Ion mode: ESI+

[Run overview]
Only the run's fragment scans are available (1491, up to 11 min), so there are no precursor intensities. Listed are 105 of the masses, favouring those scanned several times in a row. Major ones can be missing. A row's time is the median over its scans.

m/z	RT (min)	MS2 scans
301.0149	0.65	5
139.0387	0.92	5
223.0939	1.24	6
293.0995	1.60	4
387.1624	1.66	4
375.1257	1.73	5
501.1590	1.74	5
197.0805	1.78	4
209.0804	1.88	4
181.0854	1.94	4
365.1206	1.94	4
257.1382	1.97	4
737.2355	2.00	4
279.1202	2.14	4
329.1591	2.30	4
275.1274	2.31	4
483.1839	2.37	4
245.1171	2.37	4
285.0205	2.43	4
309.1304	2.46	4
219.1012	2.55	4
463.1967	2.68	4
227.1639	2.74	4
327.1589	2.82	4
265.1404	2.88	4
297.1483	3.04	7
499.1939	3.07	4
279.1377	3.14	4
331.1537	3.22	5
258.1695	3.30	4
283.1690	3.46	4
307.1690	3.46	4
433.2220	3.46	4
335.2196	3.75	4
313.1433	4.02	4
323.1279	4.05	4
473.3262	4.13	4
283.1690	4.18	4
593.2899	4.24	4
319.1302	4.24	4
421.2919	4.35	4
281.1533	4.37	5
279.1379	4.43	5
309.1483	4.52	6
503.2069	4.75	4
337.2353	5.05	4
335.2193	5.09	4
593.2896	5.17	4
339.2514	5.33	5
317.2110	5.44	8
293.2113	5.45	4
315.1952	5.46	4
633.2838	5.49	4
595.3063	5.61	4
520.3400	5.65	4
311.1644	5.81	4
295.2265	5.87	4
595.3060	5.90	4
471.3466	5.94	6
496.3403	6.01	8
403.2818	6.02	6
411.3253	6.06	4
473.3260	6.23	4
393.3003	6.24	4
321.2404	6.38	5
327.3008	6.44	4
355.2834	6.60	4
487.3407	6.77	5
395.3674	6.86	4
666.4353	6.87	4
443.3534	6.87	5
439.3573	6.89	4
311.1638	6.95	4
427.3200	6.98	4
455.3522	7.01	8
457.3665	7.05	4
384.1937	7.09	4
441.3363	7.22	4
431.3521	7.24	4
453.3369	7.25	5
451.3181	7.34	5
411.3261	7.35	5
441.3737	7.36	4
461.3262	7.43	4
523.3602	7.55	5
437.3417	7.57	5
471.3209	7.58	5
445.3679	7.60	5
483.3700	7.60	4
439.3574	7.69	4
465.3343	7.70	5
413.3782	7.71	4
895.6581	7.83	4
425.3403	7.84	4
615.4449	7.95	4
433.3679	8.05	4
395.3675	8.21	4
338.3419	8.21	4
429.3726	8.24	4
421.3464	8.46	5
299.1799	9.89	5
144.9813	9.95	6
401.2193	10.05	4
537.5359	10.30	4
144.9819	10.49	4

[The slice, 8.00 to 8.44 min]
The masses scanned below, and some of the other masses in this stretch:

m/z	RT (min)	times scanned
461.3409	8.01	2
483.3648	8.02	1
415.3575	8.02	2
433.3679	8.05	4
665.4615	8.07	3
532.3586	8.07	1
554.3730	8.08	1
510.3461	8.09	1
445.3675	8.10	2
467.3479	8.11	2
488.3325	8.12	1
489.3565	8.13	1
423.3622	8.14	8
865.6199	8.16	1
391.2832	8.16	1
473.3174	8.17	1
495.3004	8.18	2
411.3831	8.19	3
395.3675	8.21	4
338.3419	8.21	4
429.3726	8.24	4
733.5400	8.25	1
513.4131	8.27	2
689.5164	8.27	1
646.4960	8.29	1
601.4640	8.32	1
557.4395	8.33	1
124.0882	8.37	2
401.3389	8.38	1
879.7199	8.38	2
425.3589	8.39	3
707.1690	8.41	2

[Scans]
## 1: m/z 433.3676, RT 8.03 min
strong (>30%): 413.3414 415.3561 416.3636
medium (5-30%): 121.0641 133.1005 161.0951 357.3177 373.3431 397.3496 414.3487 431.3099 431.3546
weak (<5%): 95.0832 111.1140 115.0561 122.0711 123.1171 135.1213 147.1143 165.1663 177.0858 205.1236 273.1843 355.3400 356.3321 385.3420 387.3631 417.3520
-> Likely formula C28H48O3 ([M+H]+, ion C28H49O3+).
Annotated peaks:
- 121.0641 C8H9O+
- 133.1005 C10H13+
- 161.0951 C11H13O+
- 414.3487 C28H46O2+•
- 415.3561 C28H47O2+ loss of H2O
- 416.3636 C28H48O2+•

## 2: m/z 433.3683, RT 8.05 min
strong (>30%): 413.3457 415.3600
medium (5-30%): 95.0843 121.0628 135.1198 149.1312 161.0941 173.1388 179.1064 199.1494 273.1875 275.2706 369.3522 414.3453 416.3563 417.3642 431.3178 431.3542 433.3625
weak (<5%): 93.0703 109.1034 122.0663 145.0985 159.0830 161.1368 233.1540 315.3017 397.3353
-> The ion is C28H49O3+.

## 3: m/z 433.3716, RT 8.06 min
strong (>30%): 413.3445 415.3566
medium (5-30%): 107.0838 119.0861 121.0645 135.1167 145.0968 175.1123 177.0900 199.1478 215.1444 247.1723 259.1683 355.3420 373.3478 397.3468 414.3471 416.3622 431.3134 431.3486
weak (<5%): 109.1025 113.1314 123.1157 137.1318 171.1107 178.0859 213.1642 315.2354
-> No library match. Formula: undetermined. Small ions: 145.0968 C6H13N2O2+, 135.1167 C10H15+, 121.0645 C8H9O+, 119.0861 C9H11+.

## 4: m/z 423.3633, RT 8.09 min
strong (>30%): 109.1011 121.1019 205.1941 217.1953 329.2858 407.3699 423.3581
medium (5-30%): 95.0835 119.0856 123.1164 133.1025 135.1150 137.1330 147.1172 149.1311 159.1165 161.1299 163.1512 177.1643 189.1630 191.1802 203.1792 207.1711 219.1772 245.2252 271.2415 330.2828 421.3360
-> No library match. Formula: undetermined. Small ions: 159.1165 C12H15+, 147.1172 C11H15+, 123.1164 C9H15+, 119.0856 C9H11+, 109.1011 C8H13+.

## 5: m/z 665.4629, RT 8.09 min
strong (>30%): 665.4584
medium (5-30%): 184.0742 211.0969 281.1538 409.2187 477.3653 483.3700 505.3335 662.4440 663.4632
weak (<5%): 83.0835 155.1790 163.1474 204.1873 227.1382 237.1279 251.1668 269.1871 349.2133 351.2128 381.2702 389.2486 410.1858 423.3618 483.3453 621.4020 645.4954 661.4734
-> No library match. Formula: undetermined. Small ions: 163.1474 C12H19+, 155.1790 C11H23+.

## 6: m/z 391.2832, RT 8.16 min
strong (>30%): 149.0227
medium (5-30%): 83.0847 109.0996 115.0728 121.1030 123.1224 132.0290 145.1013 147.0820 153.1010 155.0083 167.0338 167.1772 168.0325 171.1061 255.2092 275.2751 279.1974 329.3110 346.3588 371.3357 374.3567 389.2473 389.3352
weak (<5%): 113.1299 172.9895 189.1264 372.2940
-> Likely formula C24H38O4 ([M+H]+, ion C24H39O4+). Class: Benzene and substituted derivatives.
Annotated peaks:
- 83.0847 C6H11+
- 145.1013 C11H13+
- 149.0227 C8H5O3+
- 167.0338 C8H7O4+
- 189.1264 C13H17O+
- 255.2092 C19H27+

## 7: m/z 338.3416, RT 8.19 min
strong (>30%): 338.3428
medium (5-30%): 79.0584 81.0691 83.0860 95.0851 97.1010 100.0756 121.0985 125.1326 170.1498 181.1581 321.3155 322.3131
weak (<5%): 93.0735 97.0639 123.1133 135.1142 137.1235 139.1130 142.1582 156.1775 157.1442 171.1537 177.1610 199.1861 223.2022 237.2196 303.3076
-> A weak lead: FA 22:1 amide, C22H43NO, [M+H]+.

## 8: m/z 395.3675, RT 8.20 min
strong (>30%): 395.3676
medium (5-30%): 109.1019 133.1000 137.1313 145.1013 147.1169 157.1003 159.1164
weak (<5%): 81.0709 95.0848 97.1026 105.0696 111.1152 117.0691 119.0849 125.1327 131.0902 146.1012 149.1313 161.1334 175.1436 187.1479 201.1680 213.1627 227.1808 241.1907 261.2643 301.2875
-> Ion formula probably C29H47+. Class: Steroids and steroid derivatives.
Candidates, with the chance of each:
- Ikshusterol, CCC(CCC(C)C1CCC2C3C(O)C=C4CC(O)CCC4(C)C3CCC12C)C(C)C as [M+H-2H2O]+ 19%
- Stigmast-4-ene-3,6-diol, CCC(CCC(C)C1CCC2C3CC(O)C4=CC(O)CCC4(C)C3CCC12C)C(C)C as [M+H-2H2O]+ 4%
- CCC(CCC(C)C1CCC2C3C=CC4=CC=CCC4(C)C3CCC12C)C(C)C as [M+H]+ 4%
- other 73%
Annotated peaks:
- 95.0848 C7H11+
- 105.0696 C8H9+
- 109.1019 C8H13+
- 117.0691 C9H9+
- 119.0849 C9H11+
- 125.1327 C9H17+
- 133.1000 C10H13+
- 137.1313 C10H17+
- 145.1013 C11H13+
- 147.1169 C11H15+
- 149.1313 C11H17+
- 157.1003 C12H13+
- 159.1164 C12H15+
- 187.1479 C14H19+
- 213.1627 C16H21+
- 301.2875 C22H37+ loss of C7H10
- 395.3676 precursor

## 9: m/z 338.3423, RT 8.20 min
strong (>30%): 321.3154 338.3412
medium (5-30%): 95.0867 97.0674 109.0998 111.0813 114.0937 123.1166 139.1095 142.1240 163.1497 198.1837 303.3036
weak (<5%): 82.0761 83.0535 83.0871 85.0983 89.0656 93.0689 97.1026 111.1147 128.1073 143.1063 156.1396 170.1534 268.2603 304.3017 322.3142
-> Likely the lipid FA 22:1 amide (C22H43NO, [M+H]+).

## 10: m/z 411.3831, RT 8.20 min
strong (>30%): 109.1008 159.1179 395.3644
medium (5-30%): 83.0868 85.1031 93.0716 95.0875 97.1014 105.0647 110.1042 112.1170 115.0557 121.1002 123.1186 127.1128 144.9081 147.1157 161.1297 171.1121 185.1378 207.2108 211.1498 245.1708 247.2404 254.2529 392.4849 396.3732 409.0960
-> Ion formula probably C26H51O3+.

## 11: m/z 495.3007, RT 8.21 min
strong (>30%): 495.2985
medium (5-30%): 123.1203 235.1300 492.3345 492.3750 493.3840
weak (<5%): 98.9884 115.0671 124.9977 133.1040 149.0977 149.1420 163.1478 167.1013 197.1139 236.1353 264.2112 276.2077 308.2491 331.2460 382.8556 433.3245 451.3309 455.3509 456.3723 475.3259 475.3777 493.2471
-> The ion is C29H45NaO3P+. Another ion of the same compound would help confirm this.

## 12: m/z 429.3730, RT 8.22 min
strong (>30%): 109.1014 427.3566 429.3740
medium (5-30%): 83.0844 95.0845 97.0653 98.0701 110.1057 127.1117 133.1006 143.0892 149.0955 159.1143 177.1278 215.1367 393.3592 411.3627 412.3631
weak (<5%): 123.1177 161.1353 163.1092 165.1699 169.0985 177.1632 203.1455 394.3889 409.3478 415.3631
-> The ion is C29H49O2+.
Annotated peaks:
- 83.0844 C6H11+
- 95.0845 C7H11+
- 97.0653 C6H9O+
- 109.1014 C8H13+
- 127.1117 C8H15O+
- 133.1006 C10H13+
- 149.0955 C10H13O+
- 177.1278 C12H17O+
- 177.1632 C13H21+
- 411.3627 C29H47O+ loss of H2O
- 429.3740 precursor

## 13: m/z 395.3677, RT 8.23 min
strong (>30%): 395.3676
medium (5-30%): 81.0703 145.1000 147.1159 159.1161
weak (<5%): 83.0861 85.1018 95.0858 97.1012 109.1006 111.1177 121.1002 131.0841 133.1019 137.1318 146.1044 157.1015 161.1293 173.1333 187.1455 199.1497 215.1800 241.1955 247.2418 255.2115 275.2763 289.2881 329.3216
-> Ion formula probably C29H47+. Class: Steroids and steroid derivatives.
Candidates, with the chance of each:
- Ikshusterol, CCC(CCC(C)C1CCC2C3C(O)C=C4CC(O)CCC4(C)C3CCC12C)C(C)C as [M+H-2H2O]+ 19%
- Stigmast-4-ene-3,6-diol, CCC(CCC(C)C1CCC2C3CC(O)C4=CC(O)CCC4(C)C3CCC12C)C(C)C as [M+H-2H2O]+ 4%
- CCC(CCC(C)C1CCC2C3C=CC4=CC=CCC4(C)C3CCC12C)C(C)C as [M+H]+ 4%
- other 73%
Annotated peaks:
- 81.0703 C6H9+
- 83.0861 C6H11+
- 85.1018 C6H13+
- 95.0858 C7H11+
- 97.1012 C7H13+
- 109.1006 C8H13+
- 121.1002 C9H13+
- 133.1019 C10H13+
- 137.1318 C10H17+
- 145.1000 C11H13+
- 147.1159 C11H15+
- 157.1015 C12H13+
- 159.1161 C12H15+
- 215.1800 C16H23+
- 241.1955 C18H25+
- 247.2418 C18H31+
- 289.2881 C21H37+
- 395.3676 precursor

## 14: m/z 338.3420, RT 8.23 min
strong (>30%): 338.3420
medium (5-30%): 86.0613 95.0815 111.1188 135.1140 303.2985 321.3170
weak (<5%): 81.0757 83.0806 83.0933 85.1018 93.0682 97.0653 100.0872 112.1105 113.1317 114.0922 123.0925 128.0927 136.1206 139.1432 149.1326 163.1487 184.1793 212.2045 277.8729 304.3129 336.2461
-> The ion is C22H44NO+.

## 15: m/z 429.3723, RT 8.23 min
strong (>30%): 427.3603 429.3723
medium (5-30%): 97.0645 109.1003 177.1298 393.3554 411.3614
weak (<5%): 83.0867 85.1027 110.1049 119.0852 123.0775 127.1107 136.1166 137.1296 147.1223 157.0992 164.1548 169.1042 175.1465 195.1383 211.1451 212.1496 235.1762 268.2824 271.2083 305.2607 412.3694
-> The ion is C29H49O2+.

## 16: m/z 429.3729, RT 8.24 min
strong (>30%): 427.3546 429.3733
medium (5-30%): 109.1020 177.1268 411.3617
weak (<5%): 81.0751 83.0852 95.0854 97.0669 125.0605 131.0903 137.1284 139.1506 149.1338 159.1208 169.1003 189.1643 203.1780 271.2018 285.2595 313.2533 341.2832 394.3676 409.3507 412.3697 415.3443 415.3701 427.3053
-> The ion is C29H49O2+.

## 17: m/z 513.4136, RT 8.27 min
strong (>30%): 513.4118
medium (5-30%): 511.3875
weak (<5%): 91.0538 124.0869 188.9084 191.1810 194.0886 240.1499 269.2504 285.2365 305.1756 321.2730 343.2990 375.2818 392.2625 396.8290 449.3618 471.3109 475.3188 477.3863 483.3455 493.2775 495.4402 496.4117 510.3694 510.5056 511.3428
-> Ion formula probably C28H58NaO6+. Another ion of the same compound would help confirm this.

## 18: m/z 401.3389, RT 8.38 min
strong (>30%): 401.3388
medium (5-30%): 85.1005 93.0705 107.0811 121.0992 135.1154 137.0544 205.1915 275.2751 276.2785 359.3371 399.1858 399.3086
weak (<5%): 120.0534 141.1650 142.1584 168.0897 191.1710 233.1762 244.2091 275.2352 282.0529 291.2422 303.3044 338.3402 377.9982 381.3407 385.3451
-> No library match. Formula: undetermined. Small ions: 142.1584 C9H20N+, 107.0811 C3H11N2O2+, 85.1005 C6H13+.

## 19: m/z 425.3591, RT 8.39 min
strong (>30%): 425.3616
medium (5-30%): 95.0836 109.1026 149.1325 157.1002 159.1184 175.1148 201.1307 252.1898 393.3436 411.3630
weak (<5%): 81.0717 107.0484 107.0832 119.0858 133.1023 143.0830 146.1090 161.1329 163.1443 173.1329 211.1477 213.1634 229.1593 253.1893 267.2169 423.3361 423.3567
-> Ion formula probably C24H50NaO4+. Another ion of the same compound would help confirm this.

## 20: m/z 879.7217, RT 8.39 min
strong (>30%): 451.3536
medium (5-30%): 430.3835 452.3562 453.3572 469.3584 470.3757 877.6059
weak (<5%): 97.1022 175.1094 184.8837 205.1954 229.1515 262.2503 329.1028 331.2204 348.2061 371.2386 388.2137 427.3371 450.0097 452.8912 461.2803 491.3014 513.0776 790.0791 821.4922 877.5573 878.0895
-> Ion formula probably C58H96NaO4+.
Annotated peaks:
- 205.1954 C15H25+
- 451.3536 C29H48NaO2+

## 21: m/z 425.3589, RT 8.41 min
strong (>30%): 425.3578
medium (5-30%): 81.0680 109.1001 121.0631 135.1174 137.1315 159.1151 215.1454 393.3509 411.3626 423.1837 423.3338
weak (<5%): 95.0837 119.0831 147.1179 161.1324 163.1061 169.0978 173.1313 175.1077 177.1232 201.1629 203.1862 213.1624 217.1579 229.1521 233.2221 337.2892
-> Ion formula probably C24H50NaO4+. Another ion of the same compound would help confirm this.

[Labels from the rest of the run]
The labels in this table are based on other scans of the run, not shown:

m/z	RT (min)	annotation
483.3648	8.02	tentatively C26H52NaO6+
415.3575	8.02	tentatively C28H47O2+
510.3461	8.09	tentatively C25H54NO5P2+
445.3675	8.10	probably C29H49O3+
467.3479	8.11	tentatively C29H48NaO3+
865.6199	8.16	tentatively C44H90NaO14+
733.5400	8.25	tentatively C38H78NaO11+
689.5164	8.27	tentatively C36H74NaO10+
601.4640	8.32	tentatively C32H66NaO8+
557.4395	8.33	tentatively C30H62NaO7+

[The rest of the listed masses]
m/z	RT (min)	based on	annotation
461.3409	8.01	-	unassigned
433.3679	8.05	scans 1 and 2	probably C28H48O3 [M+H]+
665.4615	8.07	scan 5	unassigned
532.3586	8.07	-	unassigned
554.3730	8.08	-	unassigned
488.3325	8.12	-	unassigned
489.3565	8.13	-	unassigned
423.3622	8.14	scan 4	unassigned
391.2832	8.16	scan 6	probably C24H38O4 [M+H]+
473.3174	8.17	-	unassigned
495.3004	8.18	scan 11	probably C29H45NaO3P+
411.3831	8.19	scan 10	tentatively C26H51O3+
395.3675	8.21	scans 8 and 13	tentatively C29H47+
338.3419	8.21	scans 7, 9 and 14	likely FA 22:1 amide, C22H43NO [M+H]+, usually a lab contaminant
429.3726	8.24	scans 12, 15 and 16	C29H49O2+
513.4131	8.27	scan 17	tentatively C28H58NaO6+
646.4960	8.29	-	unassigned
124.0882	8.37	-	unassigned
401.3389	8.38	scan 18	unassigned
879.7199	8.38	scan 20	tentatively C58H96NaO4+
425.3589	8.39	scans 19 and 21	tentatively C24H50NaO4+
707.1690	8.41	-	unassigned